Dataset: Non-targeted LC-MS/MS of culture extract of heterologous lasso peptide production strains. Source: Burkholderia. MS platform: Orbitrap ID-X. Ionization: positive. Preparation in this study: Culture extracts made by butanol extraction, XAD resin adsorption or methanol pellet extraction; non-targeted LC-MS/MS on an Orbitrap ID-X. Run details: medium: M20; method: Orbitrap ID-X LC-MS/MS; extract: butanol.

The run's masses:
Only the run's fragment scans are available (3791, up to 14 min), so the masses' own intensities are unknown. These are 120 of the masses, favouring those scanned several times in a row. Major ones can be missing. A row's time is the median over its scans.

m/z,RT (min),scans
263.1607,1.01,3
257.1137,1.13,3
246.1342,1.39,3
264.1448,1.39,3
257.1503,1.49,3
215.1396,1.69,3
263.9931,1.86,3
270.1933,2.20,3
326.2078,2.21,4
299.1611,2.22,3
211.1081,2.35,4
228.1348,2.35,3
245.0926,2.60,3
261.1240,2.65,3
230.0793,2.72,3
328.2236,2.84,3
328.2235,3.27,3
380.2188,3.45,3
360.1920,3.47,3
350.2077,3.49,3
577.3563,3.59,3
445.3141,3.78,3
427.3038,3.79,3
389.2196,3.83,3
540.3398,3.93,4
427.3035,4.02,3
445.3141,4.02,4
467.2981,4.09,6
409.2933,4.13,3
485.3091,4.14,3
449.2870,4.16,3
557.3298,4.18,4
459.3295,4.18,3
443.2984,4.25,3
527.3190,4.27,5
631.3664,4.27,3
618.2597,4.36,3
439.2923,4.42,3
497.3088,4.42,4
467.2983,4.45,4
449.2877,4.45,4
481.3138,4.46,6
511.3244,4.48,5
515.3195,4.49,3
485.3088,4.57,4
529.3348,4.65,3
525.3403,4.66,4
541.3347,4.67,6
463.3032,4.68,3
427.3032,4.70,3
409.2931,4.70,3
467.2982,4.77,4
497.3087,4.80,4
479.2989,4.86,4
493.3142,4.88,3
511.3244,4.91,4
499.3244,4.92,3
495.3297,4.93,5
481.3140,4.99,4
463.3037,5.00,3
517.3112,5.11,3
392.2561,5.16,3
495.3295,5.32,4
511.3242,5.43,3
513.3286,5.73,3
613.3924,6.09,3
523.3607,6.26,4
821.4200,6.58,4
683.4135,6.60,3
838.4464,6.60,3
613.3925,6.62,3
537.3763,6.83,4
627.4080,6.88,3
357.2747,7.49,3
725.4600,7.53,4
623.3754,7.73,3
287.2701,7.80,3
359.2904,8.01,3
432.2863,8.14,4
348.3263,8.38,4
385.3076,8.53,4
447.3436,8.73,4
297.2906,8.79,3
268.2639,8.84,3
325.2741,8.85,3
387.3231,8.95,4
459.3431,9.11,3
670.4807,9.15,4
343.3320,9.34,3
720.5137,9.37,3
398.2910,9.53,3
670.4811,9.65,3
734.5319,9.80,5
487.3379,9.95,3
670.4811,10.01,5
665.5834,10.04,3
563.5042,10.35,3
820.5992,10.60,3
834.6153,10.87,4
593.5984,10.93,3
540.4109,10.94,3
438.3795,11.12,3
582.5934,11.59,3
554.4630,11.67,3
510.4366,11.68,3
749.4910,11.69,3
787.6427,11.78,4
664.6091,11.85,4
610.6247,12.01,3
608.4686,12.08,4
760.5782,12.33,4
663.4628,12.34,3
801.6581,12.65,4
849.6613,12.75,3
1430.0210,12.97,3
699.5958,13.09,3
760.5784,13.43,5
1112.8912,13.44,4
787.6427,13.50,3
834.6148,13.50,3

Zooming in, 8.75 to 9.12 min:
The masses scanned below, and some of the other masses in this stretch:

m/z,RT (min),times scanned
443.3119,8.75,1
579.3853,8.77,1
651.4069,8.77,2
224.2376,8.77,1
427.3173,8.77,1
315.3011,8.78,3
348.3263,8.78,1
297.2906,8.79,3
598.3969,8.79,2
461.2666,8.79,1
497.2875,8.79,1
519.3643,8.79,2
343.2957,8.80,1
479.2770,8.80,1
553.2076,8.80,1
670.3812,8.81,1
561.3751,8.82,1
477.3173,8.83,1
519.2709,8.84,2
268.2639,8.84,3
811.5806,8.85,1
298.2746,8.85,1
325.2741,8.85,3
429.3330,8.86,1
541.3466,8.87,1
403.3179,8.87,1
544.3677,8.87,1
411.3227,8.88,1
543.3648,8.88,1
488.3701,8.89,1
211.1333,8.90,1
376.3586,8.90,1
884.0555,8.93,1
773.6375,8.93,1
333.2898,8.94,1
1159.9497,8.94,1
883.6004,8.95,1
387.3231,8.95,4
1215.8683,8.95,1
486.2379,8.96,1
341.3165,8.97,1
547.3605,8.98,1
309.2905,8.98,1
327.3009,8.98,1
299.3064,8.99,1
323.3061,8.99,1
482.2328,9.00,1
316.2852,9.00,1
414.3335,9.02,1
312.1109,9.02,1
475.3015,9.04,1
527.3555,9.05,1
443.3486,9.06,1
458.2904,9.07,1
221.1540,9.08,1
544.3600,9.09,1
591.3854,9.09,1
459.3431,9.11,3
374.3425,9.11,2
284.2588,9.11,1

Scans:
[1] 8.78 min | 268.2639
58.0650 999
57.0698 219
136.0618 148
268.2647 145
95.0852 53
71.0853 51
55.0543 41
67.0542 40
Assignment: Ion formula C17H34NO+; adduct and structure open.
Annotated peaks: m/z 55.0543 C4H7+; m/z 57.0698 C4H9+; m/z 58.0650 C3H8N+; m/z 67.0542 C5H7+; m/z 71.0853 C5H11+; m/z 95.0852 C7H11+; m/z 268.2647 C17H34NO+ precursor

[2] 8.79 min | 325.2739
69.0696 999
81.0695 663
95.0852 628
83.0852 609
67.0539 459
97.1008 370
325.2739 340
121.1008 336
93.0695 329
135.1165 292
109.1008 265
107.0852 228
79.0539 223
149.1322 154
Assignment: Ion formula C20H37O3+; adduct and structure open.
Annotated peaks: m/z 67.0539 C5H7+; m/z 69.0696 C5H9+; m/z 79.0539 C6H7+; m/z 81.0695 C6H9+; m/z 83.0852 C6H11+; m/z 93.0695 C7H9+; m/z 95.0852 C7H11+; m/z 97.1008 C7H13+; m/z 107.0852 C8H11+; m/z 109.1008 C8H13+; m/z 121.1008 C9H13+; m/z 135.1165 C10H15+; m/z 149.1322 C11H17+; m/z 325.2739 C20H37O3+ precursor

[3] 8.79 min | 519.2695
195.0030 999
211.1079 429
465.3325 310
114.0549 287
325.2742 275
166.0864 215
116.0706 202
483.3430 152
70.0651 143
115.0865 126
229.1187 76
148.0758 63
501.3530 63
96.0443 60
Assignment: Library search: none. No confident formula. By mass alone: 116.0706 C5H10NO2+, 115.0865 C5H11N2O+, 114.0549 C5H8NO2+, 96.0443 C5H6NO+, 70.0651 C4H8N+.

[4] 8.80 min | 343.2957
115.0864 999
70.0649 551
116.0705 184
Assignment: [M+H]+ of C19H38N2O3. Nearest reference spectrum Ornithine-C14:0, C(CCN)C(NC(=O)CCCCCCCCCCCCC)C(=O)O; the fit is partial, so an isomer is as likely. Chain isomers are possible.
Annotated peaks: m/z 70.0649 C4H8N+; m/z 115.0864 C5H11N2O+; m/z 116.0705 C5H10NO2+

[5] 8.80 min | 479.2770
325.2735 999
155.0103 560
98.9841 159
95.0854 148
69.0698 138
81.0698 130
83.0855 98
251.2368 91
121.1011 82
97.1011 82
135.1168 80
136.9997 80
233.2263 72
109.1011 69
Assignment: Ion formula C23H44O8P+; adduct and structure open.
Annotated peaks: m/z 69.0698 C5H9+; m/z 81.0698 C6H9+; m/z 83.0855 C6H11+; m/z 95.0854 C7H11+; m/z 97.1011 C7H13+; m/z 98.9841 H4O4P+; m/z 109.1011 C8H13+; m/z 121.1011 C9H13+; m/z 135.1168 C10H15+; m/z 136.9997 C3H6O4P+; m/z 155.0103 C3H8O5P+; m/z 233.2263 C17H29+; m/z 251.2368 C17H31O+; m/z 325.2735 C20H37O3+

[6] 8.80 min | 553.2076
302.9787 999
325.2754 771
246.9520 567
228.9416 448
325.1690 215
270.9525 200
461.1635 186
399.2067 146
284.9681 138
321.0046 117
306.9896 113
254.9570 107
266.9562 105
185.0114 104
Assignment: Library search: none. No confident formula.

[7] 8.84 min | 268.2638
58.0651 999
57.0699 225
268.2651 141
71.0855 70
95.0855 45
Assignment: Ion formula C17H34NO+; adduct and structure open.
Annotated peaks: m/z 57.0699 C4H9+; m/z 58.0651 C3H8N+; m/z 71.0855 C5H11+; m/z 95.0855 C7H11+; m/z 268.2651 C17H34NO+ precursor

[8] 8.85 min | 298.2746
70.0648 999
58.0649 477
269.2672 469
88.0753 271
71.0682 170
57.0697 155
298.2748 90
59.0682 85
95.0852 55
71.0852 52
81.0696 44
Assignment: Ion formula C18H36NO2+; adduct and structure open.
Annotated peaks: m/z 57.0697 C4H9+; m/z 58.0649 C3H8N+; m/z 70.0648 C4H8N+; m/z 71.0852 C5H11+; m/z 81.0696 C6H9+; m/z 88.0753 C4H10NO+; m/z 95.0852 C7H11+; m/z 298.2748 C18H36NO2+ precursor

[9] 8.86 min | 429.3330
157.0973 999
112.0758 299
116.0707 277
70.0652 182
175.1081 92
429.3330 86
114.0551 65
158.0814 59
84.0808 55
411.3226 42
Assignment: Ion formula C23H45N2O5+; adduct and structure open.
Annotated peaks: m/z 70.0652 C4H8N+; m/z 84.0808 C5H10N+; m/z 112.0758 C6H10NO+; m/z 114.0551 C5H8NO2+; m/z 116.0707 C5H10NO2+; m/z 157.0973 C7H13N2O2+; m/z 158.0814 C7H12NO3+; m/z 175.1081 C7H15N2O3+; m/z 411.3226 C23H43N2O4+; m/z 429.3330 C23H45N2O5+ precursor

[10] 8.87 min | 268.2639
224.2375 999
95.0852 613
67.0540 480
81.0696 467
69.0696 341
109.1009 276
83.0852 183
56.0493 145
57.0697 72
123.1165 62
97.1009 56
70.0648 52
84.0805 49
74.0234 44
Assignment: Ion formula C17H34NO+; adduct and structure open.
Annotated peaks: m/z 56.0493 C3H6N+; m/z 57.0697 C4H9+; m/z 67.0540 C5H7+; m/z 69.0696 C5H9+; m/z 70.0648 C4H8N+; m/z 81.0696 C6H9+; m/z 83.0852 C6H11+; m/z 84.0805 C5H10N+; m/z 95.0852 C7H11+; m/z 97.1009 C7H13+; m/z 109.1009 C8H13+; m/z 123.1165 C9H15+; m/z 224.2375 C15H30N+

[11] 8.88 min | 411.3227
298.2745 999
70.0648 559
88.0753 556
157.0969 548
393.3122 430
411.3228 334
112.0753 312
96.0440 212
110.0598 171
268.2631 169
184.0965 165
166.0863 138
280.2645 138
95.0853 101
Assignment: Ion formula C23H43N2O4+; adduct and structure open.
Annotated peaks: m/z 70.0648 C4H8N+; m/z 88.0753 C4H10NO+; m/z 95.0853 C7H11+; m/z 96.0440 C5H6NO+; m/z 110.0598 C6H8NO+; m/z 112.0753 C6H10NO+; m/z 157.0969 C7H13N2O2+; m/z 166.0863 C9H12NO2+; m/z 184.0965 C9H14NO3+; m/z 268.2631 C17H34NO+; m/z 280.2645 C18H34NO+; m/z 298.2745 C18H36NO2+; m/z 393.3122 C23H41N2O3+; m/z 411.3228 C23H43N2O4+ precursor

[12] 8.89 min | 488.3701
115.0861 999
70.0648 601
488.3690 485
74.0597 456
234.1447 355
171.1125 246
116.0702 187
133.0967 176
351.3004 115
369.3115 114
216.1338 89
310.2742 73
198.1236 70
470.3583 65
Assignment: Likely formula C25H49N3O6 ([M+H]+, ion C25H50N3O6+).
Annotated peaks: m/z 70.0648 C4H8N+; m/z 74.0597 C3H8NO+; m/z 115.0861 C5H11N2O+; m/z 116.0702 C5H10NO2+; m/z 133.0967 C5H13N2O2+; m/z 171.1125 C8H15N2O2+; m/z 198.1236 C9H16N3O2+; m/z 216.1338 C9H18N3O3+; m/z 234.1447 C9H20N3O4+; m/z 310.2742 C19H36NO2+; m/z 351.3004 C21H39N2O2+; m/z 369.3115 C21H41N2O3+; m/z 470.3583 C25H48N3O5+; m/z 488.3690 C25H50N3O6+ precursor
Structure candidates for C25H49N3O6 [M+H]+, most likely first: CCCCCCCCCCCCCC(O)CC(=O)NC(C(=O)NC(CCCN)C(=O)O)C(C)O (in silico), p=0.23; other, p=0.77

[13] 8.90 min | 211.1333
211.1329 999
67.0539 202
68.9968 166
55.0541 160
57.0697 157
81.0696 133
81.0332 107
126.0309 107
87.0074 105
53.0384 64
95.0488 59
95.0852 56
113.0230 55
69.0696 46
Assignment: Likely formula C12H18O3 ([M+H]+, ion C12H19O3+).
Annotated peaks: m/z 53.0384 C4H5+; m/z 55.0541 C4H7+; m/z 57.0697 C4H9+; m/z 67.0539 C5H7+; m/z 68.9968 C3HO2+; m/z 69.0696 C5H9+; m/z 81.0332 C5H5O+; m/z 81.0696 C6H9+; m/z 87.0074 C3H3O3+; m/z 95.0488 C6H7O+; m/z 95.0852 C7H11+; m/z 113.0230 C5H5O3+; m/z 126.0309 C6H6O3+•; m/z 211.1329 C12H19O3+ precursor
Structure candidates for C12H18O3 [M+H]+, most likely first: 4-hydroxy-6-heptylpyran-2-one, CCCCCCCc1cc(O)cc(=O)o1, p=0.26; other, p=0.74

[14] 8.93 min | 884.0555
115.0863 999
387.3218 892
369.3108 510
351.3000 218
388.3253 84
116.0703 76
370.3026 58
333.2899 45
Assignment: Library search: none. No confident formula. By mass alone: 116.0703 C5H10NO2+, 115.0863 C5H11N2O+.

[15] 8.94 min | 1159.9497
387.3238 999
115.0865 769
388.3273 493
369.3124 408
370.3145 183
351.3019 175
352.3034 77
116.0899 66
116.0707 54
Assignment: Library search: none. No confident formula. By mass alone: 116.0707 C5H10NO2+, 115.0865 C5H11N2O+.

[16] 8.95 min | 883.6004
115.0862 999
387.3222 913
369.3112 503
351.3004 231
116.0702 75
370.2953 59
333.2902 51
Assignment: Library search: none. No confident formula. By mass alone: 116.0702 C5H10NO2+, 115.0862 C5H11N2O+.

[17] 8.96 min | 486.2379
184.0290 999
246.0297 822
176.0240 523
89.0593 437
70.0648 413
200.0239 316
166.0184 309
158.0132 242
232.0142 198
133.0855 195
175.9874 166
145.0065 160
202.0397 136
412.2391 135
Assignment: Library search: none. No confident formula. By mass alone: 89.0593 C4H9O2+, 70.0648 C4H8N+.

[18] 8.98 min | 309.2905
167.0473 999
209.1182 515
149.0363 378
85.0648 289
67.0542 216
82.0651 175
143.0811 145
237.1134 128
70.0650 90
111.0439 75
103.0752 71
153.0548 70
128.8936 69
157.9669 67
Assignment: Ion formula C19H37N2O+; adduct and structure open. This scan alone may not settle the call. Some main peaks are unassigned, so the spectrum may be mixed.

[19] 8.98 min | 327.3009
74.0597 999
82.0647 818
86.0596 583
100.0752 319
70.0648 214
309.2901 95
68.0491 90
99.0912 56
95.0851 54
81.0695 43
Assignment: Likely formula C19H38N2O2 ([M+H]+, ion C19H39N2O2+).
Annotated peaks: m/z 68.0491 C4H6N+; m/z 70.0648 C4H8N+; m/z 74.0597 C3H8NO+; m/z 81.0695 C6H9+; m/z 82.0647 C5H8N+; m/z 86.0596 C4H8NO+; m/z 95.0851 C7H11+; m/z 99.0912 C5H11N2+; m/z 100.0752 C5H10NO+; m/z 309.2901 C19H37N2O+

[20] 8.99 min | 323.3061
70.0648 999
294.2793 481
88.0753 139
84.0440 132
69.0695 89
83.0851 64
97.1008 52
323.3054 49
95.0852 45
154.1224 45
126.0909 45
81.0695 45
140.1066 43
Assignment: Tentative composition C20H39N2O+. Another ion of the same compound would help confirm this.
Annotated peaks: m/z 69.0695 C5H9+; m/z 70.0648 C4H8N+; m/z 81.0695 C6H9+; m/z 83.0851 C6H11+; m/z 84.0440 C4H6NO+; m/z 88.0753 C4H10NO+; m/z 95.0852 C7H11+; m/z 97.1008 C7H13+; m/z 126.0909 C7H12NO+; m/z 140.1066 C8H14NO+; m/z 154.1224 C9H16NO+; m/z 294.2793 C19H36NO+; m/z 323.3054 C20H39N2O+ precursor

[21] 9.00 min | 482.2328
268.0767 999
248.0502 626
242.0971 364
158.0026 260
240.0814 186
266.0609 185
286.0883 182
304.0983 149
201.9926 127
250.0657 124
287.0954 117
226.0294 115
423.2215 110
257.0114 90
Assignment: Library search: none. Formula candidates: C23H36N3O6S+, score 0.08.

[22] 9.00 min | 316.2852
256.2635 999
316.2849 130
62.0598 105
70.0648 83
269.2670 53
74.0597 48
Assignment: Likely formula C18H37NO3 ([M+H]+, ion C18H38NO3+).
Annotated peaks: m/z 62.0598 C2H8NO+; m/z 70.0648 C4H8N+; m/z 74.0597 C3H8NO+; m/z 256.2635 C16H34NO+; m/z 316.2849 C18H38NO3+ precursor

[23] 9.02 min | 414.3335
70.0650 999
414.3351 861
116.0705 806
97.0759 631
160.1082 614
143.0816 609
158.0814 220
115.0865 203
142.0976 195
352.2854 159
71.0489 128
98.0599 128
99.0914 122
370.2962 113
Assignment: Tentative composition C22H44N3O4+.
Annotated peaks: m/z 70.0650 C4H8N+; m/z 71.0489 C4H7O+; m/z 97.0759 C5H9N2+; m/z 98.0599 C5H8NO+; m/z 99.0914 C5H11N2+; m/z 115.0865 C5H11N2O+; m/z 116.0705 C5H10NO2+; m/z 142.0976 C6H12N3O+; m/z 143.0816 C6H11N2O2+; m/z 158.0814 C7H12NO3+; m/z 160.1082 C6H14N3O2+; m/z 352.2854 C21H38NO3+; m/z 370.2962 C21H40NO4+; m/z 414.3351 C22H44N3O4+ precursor

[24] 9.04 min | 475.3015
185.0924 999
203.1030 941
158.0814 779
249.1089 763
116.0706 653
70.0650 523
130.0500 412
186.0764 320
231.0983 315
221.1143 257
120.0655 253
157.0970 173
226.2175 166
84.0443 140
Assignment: Tentative composition C23H43N2O8+.
Annotated peaks: m/z 70.0650 C4H8N+; m/z 84.0443 C4H6NO+; m/z 116.0706 C5H10NO2+; m/z 120.0655 C4H10NO3+; m/z 130.0500 C5H8NO3+; m/z 157.0970 C7H13N2O2+; m/z 158.0814 C7H12NO3+; m/z 185.0924 C8H13N2O3+; m/z 186.0764 C8H12NO4+; m/z 203.1030 C8H15N2O4+; m/z 226.2175 C14H28NO+; m/z 231.0983 C9H15N2O5+; m/z 249.1089 C9H17N2O6+

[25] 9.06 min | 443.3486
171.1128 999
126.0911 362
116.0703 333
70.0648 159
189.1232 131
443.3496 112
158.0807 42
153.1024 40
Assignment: Tentative composition C24H47N2O5+.
Annotated peaks: m/z 70.0648 C4H8N+; m/z 116.0703 C5H10NO2+; m/z 126.0911 C7H12NO+; m/z 153.1024 C8H13N2O+; m/z 158.0807 C7H12NO3+; m/z 171.1128 C8H15N2O2+; m/z 189.1232 C8H17N2O3+; m/z 443.3496 C24H47N2O5+ precursor

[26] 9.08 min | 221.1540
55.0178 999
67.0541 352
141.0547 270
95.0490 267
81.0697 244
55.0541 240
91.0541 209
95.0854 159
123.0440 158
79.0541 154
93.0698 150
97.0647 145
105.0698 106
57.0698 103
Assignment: Ion formula C14H21O2+; adduct and structure open.
Annotated peaks: m/z 55.0178 C3H3O+; m/z 55.0541 C4H7+; m/z 57.0698 C4H9+; m/z 67.0541 C5H7+; m/z 79.0541 C6H7+; m/z 81.0697 C6H9+; m/z 91.0541 C7H7+; m/z 93.0698 C7H9+; m/z 95.0490 C6H7O+; m/z 95.0854 C7H11+; m/z 97.0647 C6H9O+; m/z 105.0698 C8H9+; m/z 123.0440 C7H7O2+

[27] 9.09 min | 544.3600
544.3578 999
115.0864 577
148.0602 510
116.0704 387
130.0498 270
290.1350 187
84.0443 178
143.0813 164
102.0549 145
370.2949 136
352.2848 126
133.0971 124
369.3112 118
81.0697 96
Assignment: Likely formula C27H49N3O8 ([M+H]+, ion C27H50N3O8+).
Annotated peaks: m/z 81.0697 C6H9+; m/z 84.0443 C4H6NO+; m/z 102.0549 C4H8NO2+; m/z 115.0864 C5H11N2O+; m/z 116.0704 C5H10NO2+; m/z 130.0498 C5H8NO3+; m/z 133.0971 C5H13N2O2+; m/z 143.0813 C6H11N2O2+; m/z 148.0602 C5H10NO4+; m/z 290.1350 C11H20N3O6+; m/z 352.2848 C21H38NO3+; m/z 369.3112 C21H41N2O3+; m/z 370.2949 C21H40NO4+; m/z 544.3578 C27H50N3O8+ precursor

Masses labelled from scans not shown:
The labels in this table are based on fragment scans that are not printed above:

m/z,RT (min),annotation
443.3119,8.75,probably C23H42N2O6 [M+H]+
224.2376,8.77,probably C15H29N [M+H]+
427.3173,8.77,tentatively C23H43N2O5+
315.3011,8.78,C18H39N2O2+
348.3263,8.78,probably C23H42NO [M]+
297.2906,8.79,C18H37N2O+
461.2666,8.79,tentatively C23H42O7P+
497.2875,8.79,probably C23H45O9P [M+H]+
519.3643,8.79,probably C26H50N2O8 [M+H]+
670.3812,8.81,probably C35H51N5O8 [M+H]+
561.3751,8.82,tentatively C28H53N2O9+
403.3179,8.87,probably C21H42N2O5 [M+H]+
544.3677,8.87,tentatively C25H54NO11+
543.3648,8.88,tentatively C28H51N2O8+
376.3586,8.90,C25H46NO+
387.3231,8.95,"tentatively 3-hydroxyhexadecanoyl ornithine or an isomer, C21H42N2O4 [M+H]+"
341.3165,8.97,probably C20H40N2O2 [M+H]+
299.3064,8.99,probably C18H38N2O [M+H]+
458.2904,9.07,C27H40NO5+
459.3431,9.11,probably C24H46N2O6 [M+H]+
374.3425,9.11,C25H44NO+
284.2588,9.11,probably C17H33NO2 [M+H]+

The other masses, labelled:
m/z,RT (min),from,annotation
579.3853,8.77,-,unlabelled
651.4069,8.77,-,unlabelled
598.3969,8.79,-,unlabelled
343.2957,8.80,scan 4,"tentatively Ornithine-C14:0 or an isomer, C19H38N2O3 [M+H]+"
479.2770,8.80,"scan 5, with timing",probably [M+H-H2O]+ of the molecule that gives 497.2875 (C23H45O9P)
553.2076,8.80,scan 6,unlabelled
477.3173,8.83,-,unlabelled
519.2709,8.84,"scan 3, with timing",probably [M+Na]+ of the molecule that gives 497.2875 (C23H45O9P)
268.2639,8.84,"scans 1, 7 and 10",C17H34NO+
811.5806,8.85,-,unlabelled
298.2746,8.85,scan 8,C18H36NO2+
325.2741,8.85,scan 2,C20H37O3+
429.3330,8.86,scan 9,C23H45N2O5+
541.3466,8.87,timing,probably [M+Na]+ of the molecule that gives 519.3643 (C26H50N2O8)
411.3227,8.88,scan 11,C23H43N2O4+
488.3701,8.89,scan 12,probably C25H49N3O6 [M+H]+
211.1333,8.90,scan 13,probably C12H18O3 [M+H]+
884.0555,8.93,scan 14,unlabelled
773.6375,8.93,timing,probably [2M+H]+ of the molecule that gives 387.3231 (tentatively 3-hydroxyhexadecanoyl ornithine or an isomer)
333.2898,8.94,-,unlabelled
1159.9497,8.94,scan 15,unlabelled
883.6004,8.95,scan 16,unlabelled
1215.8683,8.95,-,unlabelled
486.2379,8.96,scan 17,unlabelled
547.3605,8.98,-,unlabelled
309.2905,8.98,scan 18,probably C19H37N2O+ (the spectrum may be mixed)
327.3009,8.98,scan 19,probably C19H38N2O2 [M+H]+
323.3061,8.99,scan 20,tentatively C20H39N2O+
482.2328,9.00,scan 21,unlabelled
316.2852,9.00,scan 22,probably C18H37NO3 [M+H]+
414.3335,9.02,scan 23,tentatively C22H44N3O4+
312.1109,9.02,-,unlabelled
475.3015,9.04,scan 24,tentatively C23H43N2O8+
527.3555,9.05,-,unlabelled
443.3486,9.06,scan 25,tentatively C24H47N2O5+
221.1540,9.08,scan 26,C14H21O2+
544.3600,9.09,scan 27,probably C27H49N3O8 [M+H]+
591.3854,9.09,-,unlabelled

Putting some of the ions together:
- At 8.79 min, 3 masses probably come from one molecule, C23H45O9P: 497.2875 [M+H]+, 519.2709 [M+Na]+ and 479.2770 [M+H-H2O]+.
- At 8.79 min, 2 masses probably come from one molecule, C26H50N2O8: 519.3643 [M+H]+ and 541.3466 [M+Na]+.
- At 8.95 min, 2 masses probably come from one molecule, tentatively 3-hydroxyhexadecanoyl ornithine or an isomer (C21H42N2O4): 387.3231 [M+H]+ and 773.6375 [2M+H]+.